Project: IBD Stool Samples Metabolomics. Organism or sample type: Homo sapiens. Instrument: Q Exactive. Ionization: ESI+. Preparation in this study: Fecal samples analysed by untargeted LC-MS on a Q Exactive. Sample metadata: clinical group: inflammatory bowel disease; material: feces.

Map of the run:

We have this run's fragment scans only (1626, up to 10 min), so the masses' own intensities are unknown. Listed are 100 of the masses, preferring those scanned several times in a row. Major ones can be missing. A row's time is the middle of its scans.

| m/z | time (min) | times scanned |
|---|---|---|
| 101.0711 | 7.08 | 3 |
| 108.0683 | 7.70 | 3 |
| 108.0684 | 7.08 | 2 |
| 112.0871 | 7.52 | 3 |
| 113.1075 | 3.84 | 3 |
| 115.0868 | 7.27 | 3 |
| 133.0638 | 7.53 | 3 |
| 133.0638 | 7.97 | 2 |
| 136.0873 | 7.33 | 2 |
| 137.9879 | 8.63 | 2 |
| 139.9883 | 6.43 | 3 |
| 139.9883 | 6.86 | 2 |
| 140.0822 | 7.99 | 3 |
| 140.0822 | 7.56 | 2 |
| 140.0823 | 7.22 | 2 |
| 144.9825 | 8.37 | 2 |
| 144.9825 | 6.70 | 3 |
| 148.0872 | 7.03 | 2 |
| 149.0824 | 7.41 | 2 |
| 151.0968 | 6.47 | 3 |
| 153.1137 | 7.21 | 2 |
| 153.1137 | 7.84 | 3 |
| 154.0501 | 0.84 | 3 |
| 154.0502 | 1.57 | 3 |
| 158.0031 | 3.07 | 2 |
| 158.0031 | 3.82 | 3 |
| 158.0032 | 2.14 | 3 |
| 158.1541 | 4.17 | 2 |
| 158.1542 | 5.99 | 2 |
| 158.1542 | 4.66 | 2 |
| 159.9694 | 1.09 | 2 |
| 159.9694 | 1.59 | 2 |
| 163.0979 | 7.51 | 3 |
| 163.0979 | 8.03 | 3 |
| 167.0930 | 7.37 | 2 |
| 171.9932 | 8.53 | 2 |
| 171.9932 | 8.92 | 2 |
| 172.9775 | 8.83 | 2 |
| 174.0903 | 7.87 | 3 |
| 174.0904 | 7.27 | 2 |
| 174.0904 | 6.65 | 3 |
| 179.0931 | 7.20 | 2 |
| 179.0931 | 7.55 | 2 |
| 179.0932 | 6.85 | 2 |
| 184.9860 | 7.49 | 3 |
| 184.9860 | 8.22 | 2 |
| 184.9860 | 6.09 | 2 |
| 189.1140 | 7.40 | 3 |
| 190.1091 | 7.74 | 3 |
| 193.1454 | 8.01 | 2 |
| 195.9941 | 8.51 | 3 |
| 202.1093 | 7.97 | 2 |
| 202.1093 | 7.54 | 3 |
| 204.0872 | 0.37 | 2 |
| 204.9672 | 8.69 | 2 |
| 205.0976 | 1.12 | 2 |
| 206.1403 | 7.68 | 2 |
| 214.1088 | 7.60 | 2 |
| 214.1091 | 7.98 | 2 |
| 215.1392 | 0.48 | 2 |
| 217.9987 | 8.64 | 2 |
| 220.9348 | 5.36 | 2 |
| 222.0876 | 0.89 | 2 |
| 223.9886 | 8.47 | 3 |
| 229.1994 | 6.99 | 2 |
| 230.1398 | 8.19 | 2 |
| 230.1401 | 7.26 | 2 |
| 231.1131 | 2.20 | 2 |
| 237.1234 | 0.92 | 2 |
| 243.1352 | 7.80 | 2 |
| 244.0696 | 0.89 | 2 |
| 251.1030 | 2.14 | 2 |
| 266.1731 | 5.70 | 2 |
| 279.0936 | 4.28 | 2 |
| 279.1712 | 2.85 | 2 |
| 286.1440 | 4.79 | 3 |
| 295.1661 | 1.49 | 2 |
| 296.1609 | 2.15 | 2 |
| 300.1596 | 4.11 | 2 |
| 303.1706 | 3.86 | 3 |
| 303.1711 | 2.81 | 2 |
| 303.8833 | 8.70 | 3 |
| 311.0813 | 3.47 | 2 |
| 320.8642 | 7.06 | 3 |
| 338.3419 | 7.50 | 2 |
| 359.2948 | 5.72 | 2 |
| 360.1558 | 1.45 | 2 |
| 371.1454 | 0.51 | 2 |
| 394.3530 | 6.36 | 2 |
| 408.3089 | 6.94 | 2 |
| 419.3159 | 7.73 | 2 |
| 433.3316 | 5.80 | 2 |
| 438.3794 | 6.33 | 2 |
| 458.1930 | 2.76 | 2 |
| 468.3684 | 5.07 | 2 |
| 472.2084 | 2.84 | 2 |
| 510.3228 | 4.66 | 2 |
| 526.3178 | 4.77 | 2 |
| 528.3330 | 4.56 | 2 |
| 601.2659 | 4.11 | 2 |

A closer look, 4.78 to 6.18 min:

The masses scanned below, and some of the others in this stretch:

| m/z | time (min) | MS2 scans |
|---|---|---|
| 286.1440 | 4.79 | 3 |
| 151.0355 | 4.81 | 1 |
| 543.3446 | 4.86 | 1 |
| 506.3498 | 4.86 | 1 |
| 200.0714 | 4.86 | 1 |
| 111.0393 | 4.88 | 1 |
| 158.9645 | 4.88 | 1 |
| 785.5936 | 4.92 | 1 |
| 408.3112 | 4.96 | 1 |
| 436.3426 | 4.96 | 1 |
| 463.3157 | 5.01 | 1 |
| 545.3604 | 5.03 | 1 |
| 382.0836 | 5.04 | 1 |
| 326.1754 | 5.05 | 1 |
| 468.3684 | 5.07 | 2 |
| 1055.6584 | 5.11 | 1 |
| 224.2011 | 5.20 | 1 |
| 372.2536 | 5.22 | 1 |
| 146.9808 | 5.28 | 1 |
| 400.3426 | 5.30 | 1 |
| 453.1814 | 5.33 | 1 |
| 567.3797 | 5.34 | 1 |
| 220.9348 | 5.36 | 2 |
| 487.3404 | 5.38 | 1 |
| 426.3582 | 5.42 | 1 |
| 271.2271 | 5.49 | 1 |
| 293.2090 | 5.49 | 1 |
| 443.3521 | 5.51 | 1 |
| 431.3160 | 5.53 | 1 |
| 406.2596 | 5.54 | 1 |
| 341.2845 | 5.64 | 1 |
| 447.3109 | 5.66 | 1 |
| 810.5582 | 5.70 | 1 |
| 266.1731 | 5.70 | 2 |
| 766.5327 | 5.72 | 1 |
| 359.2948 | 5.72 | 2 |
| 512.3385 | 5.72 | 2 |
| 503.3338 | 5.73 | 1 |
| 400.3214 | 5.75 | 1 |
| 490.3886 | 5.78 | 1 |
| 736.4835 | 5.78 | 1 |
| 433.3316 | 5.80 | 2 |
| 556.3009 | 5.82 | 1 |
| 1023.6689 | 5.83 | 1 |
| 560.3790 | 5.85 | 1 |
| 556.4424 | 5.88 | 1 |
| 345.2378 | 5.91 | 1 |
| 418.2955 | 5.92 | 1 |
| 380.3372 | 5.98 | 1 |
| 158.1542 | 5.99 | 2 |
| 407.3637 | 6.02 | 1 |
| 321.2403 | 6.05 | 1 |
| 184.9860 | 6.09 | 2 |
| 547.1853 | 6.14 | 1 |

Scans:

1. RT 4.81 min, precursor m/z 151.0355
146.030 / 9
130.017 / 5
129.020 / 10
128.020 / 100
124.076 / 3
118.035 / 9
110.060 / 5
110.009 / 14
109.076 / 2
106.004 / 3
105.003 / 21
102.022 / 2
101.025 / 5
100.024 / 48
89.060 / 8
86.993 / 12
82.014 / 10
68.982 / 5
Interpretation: Reads as magnesium adduct ion (MgC5H7N2O2+). Confidence 0.79.

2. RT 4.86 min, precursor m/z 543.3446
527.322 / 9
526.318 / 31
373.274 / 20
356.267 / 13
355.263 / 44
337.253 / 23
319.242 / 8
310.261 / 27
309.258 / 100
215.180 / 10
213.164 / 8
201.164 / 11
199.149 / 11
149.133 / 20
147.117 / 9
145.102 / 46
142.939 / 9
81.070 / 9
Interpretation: Tentative composition C31H47N2O6+. Confidence 0.56.
Fragment ions: 526.318 C31H44NO6+ | 373.274 C24H37O3+ | 355.263 C24H35O2+ | 337.253 C24H33O+ | 319.242 C24H31+ | 309.258 C23H33+ | 215.180 C16H23+ | 213.164 C16H21+ | 201.164 C15H21+ | 199.149 C15H19+ | 149.133 C11H17+ | 147.117 C11H15+ | 145.102 C11H13+ | 81.070 C6H9+
Ranked candidates for C31H43NO6 [M+NH4]+: Cc1ccc(OC(=O)CCC(C)C2CCC3C4CCC5CC(O)CCC5(C)C4CC(=O)C23C)c([N+](=O)[O-])c1 (in silico), p=6% | CC(CCC(=O)Nc1ccc(O)c(C(=O)O)c1)C1CCC2C3CCC4CC(O)CCC4(C)C3CC(=O)C12C (in silico), p=4% | none of these, p=90%

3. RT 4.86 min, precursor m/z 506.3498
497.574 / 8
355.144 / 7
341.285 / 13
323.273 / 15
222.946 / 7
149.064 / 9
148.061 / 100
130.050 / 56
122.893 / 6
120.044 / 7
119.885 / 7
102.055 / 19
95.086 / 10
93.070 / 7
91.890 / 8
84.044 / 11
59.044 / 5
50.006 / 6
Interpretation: [M+H]+ of C29H47NO6; a weak lead is glutamylolithocholic acid, CC(CCC(=O)NC(CCC(=O)O)C(=O)O)C1CCC2C3CCC4CC(O)CCC4(C)C3CCC12C or something close to it. Confidence 0.51. Class: Steroids and steroid derivatives.
Fragment ions: 341.285 C24H37O+ | 323.273 C24H35+ | 148.061 C5H10NO4+ | 130.050 C5H8NO3+ | 120.044 C7H6NO+ | 102.055 C4H8NO2+ | 95.086 C7H11+ | 93.070 C7H9+ | 84.044 C4H6NO+
Ranked candidates for C29H47NO6 [M+H]+: glutamylolithocholic acid, CC(CCC(=O)NC(CCC(=O)O)C(=O)O)C1CCC2C3CCC4CC(O)CCC4(C)C3CCC12C, p=39% | none of these, p=61%

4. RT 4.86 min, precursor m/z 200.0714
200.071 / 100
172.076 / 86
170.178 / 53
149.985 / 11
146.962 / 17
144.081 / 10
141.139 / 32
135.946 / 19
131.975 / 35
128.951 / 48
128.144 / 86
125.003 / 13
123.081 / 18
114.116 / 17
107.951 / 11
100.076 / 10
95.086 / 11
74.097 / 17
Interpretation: Tentative composition C12H10NO2+. This spectrum alone may not be enough to confirm it. Much of the strong signal is not assigned to this ion.

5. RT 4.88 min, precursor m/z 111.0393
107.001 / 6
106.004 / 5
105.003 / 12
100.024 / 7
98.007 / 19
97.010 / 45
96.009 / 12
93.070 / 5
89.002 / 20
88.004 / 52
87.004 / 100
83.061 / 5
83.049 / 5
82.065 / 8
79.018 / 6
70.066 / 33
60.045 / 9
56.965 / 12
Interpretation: Small ions: 60.045 C2H6NO+. Formula: undetermined. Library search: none.

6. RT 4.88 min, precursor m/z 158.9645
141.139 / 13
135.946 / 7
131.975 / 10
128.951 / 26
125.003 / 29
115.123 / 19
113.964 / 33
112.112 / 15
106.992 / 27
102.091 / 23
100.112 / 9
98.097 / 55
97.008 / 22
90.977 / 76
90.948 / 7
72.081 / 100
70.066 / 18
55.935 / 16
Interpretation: Likely salt cluster ion. A better scan would help confirm this. Confidence 0.78.

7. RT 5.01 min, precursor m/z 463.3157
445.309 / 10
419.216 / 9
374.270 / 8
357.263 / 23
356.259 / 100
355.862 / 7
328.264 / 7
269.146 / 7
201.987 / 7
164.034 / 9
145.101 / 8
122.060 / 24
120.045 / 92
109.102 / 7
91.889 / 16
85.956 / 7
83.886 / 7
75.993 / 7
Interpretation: Formula candidates: C26H43N2O5+, score 0.51. If right, neutral C26H42N2O5, [M+H]+. Under C26H43N2O5+: fragment formulas: 374.270 C23H36NO3+, 356.259 C23H34NO2+, 328.264 C22H34NO+, 164.034 C8H6NO3+, 145.101 C11H13+, 122.060 C7H8NO+, 120.045 C7H6NO+, 109.102 C8H13+. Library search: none.

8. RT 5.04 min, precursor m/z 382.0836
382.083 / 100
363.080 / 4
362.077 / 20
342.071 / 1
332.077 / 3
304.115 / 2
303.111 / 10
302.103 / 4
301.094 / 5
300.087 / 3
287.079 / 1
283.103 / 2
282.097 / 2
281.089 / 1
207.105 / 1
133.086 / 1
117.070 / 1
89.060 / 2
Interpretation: Putatively celecoxib (C17H14F3N3O2S, [M+H]+): c1cc(C)ccc1-c1cc(C(F)(F)F)nn1-c1ccc(S(N)(=O)=O)cc1 Stereochemistry is not determined.
Fragment ions: 382.083 C17H15F3N3O2S+ (precursor) | 362.077 C17H14F2N3O2S+ | 332.077 C17H11F3N2O2+• | 303.111 C17H14F3N2+ | 302.103 C17H13F3N2+• | 301.094 C17H12F3N2+ | 300.087 C17H11F3N2+• | 287.079 C16H10F3N2+ | 281.089 C17H11F2N2+

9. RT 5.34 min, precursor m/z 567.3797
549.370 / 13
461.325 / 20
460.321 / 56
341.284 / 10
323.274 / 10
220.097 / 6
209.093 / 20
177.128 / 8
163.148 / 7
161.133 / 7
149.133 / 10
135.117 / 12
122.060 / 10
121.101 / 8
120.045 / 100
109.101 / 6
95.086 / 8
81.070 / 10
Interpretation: Likely formula C34H50N2O5 ([M+H]+, ion C34H51N2O5+). Confidence 0.99. Class: Steroids and steroid derivatives.
Fragment ions: 549.370 C34H49N2O4+ | 460.321 C31H42NO2+ | 341.284 C24H37O+ | 323.274 C24H35+ | 220.097 C12H14NO3+ | 209.093 C10H13N2O3+ | 177.128 C12H17O+ | 163.148 C12H19+ | 161.133 C12H17+ | 149.133 C11H17+ | 135.117 C10H15+ | 122.060 C7H8NO+ | 121.101 C9H13+ | 120.045 C7H6NO+ | 109.101 C8H13+ | 95.086 C7H11+ | 81.070 C6H9+

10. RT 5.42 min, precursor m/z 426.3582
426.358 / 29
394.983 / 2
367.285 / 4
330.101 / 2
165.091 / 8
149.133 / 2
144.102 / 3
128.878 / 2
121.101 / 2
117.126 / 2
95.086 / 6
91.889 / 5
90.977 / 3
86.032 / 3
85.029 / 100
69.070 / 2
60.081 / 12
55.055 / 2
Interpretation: acylcarnitine; CAR 18:1; C25H47NO4; [M+H]+.
Fragment ions: 426.358 C25H48NO4+ (precursor) | 165.091 C10H13O2+ | 95.086 C7H11+ | 85.029 C4H5O2+ | 60.081 C3H10N+

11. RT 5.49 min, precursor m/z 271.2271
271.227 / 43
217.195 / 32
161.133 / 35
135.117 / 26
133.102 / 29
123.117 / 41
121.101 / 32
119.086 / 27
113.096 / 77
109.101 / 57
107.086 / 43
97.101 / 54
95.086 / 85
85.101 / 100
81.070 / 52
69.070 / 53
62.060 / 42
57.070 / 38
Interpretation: Likely formula C16H30O3 ([M+H]+, ion C16H31O3+). Confidence 0.94. Class: Fatty Acyls.
Fragment ions: 271.227 C16H31O3+ (precursor) | 217.195 C16H25+ | 135.117 C10H15+ | 133.102 C10H13+ | 123.117 C9H15+ | 121.101 C9H13+ | 119.086 C9H11+ | 113.096 C7H13O+ | 109.101 C8H13+ | 107.086 C8H11+ | 97.101 C7H13+ | 95.086 C7H11+ | 85.101 C6H13+ | 81.070 C6H9+ | 69.070 C5H9+ | 57.070 C4H9+

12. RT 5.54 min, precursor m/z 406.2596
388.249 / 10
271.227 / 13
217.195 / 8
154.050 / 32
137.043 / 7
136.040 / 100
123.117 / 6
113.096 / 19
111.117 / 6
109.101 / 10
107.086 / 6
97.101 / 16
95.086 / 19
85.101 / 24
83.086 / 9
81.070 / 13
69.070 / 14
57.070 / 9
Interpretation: Likely formula C23H35NO5 ([M+H]+, ion C23H36NO5+). Confidence 0.82. Class: Benzene and substituted derivatives.
Fragment ions: 388.249 C23H34NO4+ | 271.227 C16H31O3+ | 217.195 C16H25+ | 154.050 C7H8NO3+ | 136.040 C7H6NO2+ | 123.117 C9H15+ | 113.096 C7H13O+ | 111.117 C8H15+ | 109.101 C8H13+ | 107.086 C8H11+ | 97.101 C7H13+ | 95.086 C7H11+ | 85.101 C6H13+ | 83.086 C6H11+ | 81.070 C6H9+ | 69.070 C5H9+ | 57.070 C4H9+

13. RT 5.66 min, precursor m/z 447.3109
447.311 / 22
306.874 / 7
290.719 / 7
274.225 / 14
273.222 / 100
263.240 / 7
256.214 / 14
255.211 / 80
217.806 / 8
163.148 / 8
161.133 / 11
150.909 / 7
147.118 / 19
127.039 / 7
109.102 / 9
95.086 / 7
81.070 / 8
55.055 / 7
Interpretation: Likely formula C27H42O5 ([M+H]+, ion C27H43O5+). Confidence 0.93.
Fragment ions: 447.311 C27H43O5+ (precursor) | 273.222 C19H29O+ | 255.211 C19H27+ | 163.148 C12H19+ | 161.133 C12H17+ | 147.118 C11H15+ | 127.039 C6H7O3+ | 109.102 C8H13+ | 95.086 C7H11+ | 81.070 C6H9+ | 55.055 C4H7+

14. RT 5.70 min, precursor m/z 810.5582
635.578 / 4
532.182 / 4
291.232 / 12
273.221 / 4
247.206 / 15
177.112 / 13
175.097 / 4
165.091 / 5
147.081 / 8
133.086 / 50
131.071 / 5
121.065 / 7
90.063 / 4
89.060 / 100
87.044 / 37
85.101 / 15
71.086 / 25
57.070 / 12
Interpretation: Likely formula C41H76O14 ([M+NH4]+, ion C41H80NO14+). Confidence 0.97. Class: Phenol ethers.
Fragment ions: 291.232 C19H31O2+ | 273.221 C19H29O+ | 247.206 C17H27O+ | 177.112 C8H17O4+ | 165.091 C10H13O2+ | 147.081 C10H11O+ | 133.086 C6H13O3+ | 131.071 C6H11O3+ | 121.065 C8H9O+ | 89.060 C4H9O2+ | 87.044 C4H7O2+ | 85.101 C6H13+ | 71.086 C5H11+ | 57.070 C4H9+
Ranked candidates for C41H76O14 [M+NH4]+: CCCCCCCCCc1ccc(OCCOCCOCCOCCOCCOCCOCCOCCOCCOCCOCCOCCOCCO)cc1, p=44% | CCCCCC(C)(CC)c1ccc(OCCOCCOCCOCCOCCOCCOCCOCCOCCOCCOCCOCCOCCO)cc1, p=4% | CCCCCCC(C)(C)c1ccc(OCCOCCOCCOCCOCCOCCOCCOCCOCCOCCOCCOCCOCCO)cc1, p=4% | CCC(C)CCC(CC)c1ccc(OCCOCCOCCOCCOCCOCCOCCOCCOCCOCCOCCOCCOCCO)cc1, p=3% | none of these, p=45%

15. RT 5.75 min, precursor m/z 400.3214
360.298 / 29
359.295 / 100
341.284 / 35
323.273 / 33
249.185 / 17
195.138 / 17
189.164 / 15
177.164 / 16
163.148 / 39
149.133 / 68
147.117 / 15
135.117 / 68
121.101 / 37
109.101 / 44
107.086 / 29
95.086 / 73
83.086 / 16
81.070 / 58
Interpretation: Composition C26H42NO2+; not identified further. Confidence 0.97.
Fragment ions: 359.295 C24H39O2+ | 341.284 C24H37O+ | 323.273 C24H35+ | 249.185 C16H25O2+ | 195.138 C12H19O2+ | 189.164 C14H21+ | 177.164 C13H21+ | 163.148 C12H19+ | 149.133 C11H17+ | 147.117 C11H15+ | 135.117 C10H15+ | 121.101 C9H13+ | 109.101 C8H13+ | 107.086 C8H11+ | 95.086 C7H11+ | 83.086 C6H11+ | 81.070 C6H9+

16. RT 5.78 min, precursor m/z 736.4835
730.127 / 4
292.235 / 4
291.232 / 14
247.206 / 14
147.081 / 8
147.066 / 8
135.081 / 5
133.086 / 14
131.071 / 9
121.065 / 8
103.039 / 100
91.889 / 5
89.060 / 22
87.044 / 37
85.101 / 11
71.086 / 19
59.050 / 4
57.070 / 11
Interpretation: Likely formula C37H66O13 ([M+NH4]+, ion C37H70NO13+). Confidence 0.98. Class: Phenol ethers.
Fragment ions: 291.232 C19H31O2+ | 247.206 C17H27O+ | 147.081 C10H11O+ | 147.066 C6H11O4+ | 135.081 C9H11O+ | 133.086 C6H13O3+ | 131.071 C6H11O3+ | 121.065 C8H9O+ | 103.039 C4H7O3+ | 89.060 C4H9O2+ | 87.044 C4H7O2+ | 85.101 C6H13+ | 71.086 C5H11+ | 59.050 C3H7O+ | 57.070 C4H9+
Ranked candidates for C37H66O13 [M+NH4]+: CCCCCCCCCc1ccc(OCCOCCOCCOCCOCCOCCOCCOCCOCCOCCOCC(=O)O)cc1, p=45% | CCC(C)CCC(CC)c1ccc(OCCOCCOCCOCCOCCOCCOCCOCCOCCOCCOCC(=O)O)cc1, p=7% | none of these, p=48%

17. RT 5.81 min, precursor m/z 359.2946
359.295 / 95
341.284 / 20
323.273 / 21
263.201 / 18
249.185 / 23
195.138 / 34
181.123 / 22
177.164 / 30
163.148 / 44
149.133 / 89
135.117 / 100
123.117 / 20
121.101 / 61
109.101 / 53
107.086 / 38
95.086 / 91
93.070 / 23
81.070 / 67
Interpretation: Composition C24H39O2+; not identified further. Confidence 1.00.
Fragment ions: 359.295 C24H39O2+ (precursor) | 341.284 C24H37O+ | 323.273 C24H35+ | 263.201 C17H27O2+ | 249.185 C16H25O2+ | 195.138 C12H19O2+ | 181.123 C11H17O2+ | 177.164 C13H21+ | 163.148 C12H19+ | 149.133 C11H17+ | 135.117 C10H15+ | 123.117 C9H15+ | 121.101 C9H13+ | 109.101 C8H13+ | 107.086 C8H11+ | 95.086 C7H11+ | 93.070 C7H9+ | 81.070 C6H9+

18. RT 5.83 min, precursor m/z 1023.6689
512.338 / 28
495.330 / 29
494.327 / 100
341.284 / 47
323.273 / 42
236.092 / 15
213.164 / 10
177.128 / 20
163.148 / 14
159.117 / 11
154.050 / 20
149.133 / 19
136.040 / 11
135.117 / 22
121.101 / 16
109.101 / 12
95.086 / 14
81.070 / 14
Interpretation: Composition C62H91N2O10+; not identified further. Confidence 0.93.
Fragment ions: 512.338 C31H46NO5+ | 494.327 C31H44NO4+ | 341.284 C24H37O+ | 323.273 C24H35+ | 236.092 C12H14NO4+ | 213.164 C16H21+ | 177.128 C12H17O+ | 163.148 C12H19+ | 159.117 C12H15+ | 154.050 C7H8NO3+ | 149.133 C11H17+ | 136.040 C7H6NO2+ | 135.117 C10H15+ | 121.101 C9H13+ | 109.101 C8H13+ | 95.086 C7H11+ | 81.070 C6H9+

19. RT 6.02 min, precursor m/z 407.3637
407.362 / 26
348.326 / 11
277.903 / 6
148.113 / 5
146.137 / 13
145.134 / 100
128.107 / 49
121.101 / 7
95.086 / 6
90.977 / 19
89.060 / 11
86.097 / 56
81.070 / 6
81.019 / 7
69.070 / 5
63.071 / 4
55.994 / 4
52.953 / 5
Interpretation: Likely formula C25H46N2O2 ([M+H]+, ion C25H47N2O2+). Confidence 0.93. Class: Carboximidic acids and derivatives.
Fragment ions: 407.362 C25H47N2O2+ (precursor) | 348.326 C23H42NO+ | 145.134 C7H17N2O+ | 128.107 C7H14NO+ | 121.101 C9H13+ | 95.086 C7H11+ | 86.097 C5H12N+ | 81.070 C6H9+ | 69.070 C5H9+

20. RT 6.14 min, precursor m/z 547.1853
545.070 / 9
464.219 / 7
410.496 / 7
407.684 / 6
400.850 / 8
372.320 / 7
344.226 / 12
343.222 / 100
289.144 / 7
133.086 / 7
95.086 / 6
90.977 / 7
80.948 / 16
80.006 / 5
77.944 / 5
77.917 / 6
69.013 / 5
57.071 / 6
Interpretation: Small ions: 133.086 C6H13O3+, 95.086 C7H11+. Formula: undetermined. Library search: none.

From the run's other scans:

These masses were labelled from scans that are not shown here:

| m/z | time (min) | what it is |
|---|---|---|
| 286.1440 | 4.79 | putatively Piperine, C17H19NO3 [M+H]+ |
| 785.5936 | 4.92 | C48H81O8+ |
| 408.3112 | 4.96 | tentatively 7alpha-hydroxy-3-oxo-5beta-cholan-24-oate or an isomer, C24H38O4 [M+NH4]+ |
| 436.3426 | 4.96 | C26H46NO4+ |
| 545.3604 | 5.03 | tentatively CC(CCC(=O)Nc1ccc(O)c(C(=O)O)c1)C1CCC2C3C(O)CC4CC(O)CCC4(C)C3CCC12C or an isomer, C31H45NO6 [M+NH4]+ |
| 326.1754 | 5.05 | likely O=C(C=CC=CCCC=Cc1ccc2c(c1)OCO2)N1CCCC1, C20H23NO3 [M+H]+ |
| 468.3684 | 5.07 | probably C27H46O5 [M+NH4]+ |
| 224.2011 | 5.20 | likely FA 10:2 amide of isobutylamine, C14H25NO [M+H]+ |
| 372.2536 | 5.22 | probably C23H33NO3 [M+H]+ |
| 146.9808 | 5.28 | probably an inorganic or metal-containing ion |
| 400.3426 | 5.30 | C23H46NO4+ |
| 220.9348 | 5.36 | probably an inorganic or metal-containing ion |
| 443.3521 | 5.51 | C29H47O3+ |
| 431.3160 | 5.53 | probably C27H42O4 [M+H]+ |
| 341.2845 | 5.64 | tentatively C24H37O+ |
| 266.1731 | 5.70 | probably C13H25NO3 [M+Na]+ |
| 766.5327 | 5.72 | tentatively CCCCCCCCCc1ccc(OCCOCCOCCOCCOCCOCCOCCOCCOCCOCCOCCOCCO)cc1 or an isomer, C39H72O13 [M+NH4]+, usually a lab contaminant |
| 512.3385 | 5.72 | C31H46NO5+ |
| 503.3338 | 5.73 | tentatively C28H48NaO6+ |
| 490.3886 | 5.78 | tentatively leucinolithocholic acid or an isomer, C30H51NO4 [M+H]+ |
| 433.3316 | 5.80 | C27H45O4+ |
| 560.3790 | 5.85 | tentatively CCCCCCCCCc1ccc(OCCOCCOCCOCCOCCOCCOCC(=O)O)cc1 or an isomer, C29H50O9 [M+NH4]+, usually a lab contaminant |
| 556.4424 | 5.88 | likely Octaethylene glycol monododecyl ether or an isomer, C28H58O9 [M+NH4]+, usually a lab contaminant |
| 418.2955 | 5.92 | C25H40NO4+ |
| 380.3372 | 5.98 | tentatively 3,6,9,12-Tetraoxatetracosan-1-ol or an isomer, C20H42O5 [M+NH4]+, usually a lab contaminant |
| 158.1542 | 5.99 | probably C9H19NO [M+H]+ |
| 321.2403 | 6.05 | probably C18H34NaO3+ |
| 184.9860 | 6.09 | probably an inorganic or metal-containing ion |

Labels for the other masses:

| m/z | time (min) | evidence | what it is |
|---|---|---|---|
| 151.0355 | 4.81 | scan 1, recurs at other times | probably a magnesium adduct ion (perhaps background, or a peak's tail) |
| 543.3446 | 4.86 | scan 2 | tentatively C31H47N2O6+ |
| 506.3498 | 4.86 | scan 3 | tentatively glutamylolithocholic acid or an isomer, C29H47NO6 [M+H]+ |
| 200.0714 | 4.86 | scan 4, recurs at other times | tentatively C12H10NO2+ (the spectrum may be mixed) (perhaps background, or a peak's tail) |
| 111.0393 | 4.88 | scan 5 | not assigned |
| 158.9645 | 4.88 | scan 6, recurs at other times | probably a salt cluster ion (perhaps background, or a peak's tail) |
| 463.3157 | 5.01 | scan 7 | not assigned |
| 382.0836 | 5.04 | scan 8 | putatively celecoxib, C17H14F3N3O2S [M+H]+ |
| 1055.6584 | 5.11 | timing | probably [2M+H]+ of the molecule that gives 545.3604 (C31H45NO6) |
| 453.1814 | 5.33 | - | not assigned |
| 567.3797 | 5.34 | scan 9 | probably C34H50N2O5 [M+H]+ |
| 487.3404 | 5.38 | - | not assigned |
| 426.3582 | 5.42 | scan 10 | CAR 18:1, C25H47NO4 [M+H]+ |
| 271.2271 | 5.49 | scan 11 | probably C16H30O3 [M+H]+ |
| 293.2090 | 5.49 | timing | probably [M+Na]+ of the molecule that gives 271.2271 (C16H30O3) |
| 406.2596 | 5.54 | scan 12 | probably C23H35NO5 [M+H]+ |
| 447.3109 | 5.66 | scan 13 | probably C27H42O5 [M+H]+ |
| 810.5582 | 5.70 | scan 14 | probably C41H76O14 [M+NH4]+ |
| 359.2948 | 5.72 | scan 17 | C24H39O2+ |
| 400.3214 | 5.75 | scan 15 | C26H42NO2+ |
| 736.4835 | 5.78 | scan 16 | probably C37H66O13 [M+NH4]+ |
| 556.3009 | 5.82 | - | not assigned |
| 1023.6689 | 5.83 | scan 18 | C62H91N2O10+ |
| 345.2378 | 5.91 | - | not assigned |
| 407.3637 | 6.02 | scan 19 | probably C25H46N2O2 [M+H]+ |
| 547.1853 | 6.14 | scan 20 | not assigned |

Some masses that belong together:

- At 5.03 min, 2 masses probably come from one molecule, tentatively CC(CCC(=O)Nc1ccc(O)c(C(=O)O)c1)C1CCC2C3C(O)CC4CC(O)CCC4(C)C3CCC12C or an isomer (C31H45NO6): 545.3604 [M+NH4]+ and 1055.6584 [2M+H]+.
- At 5.49 min, 2 masses probably come from one molecule, C16H30O3: 271.2271 [M+H]+ and 293.2090 [M+Na]+.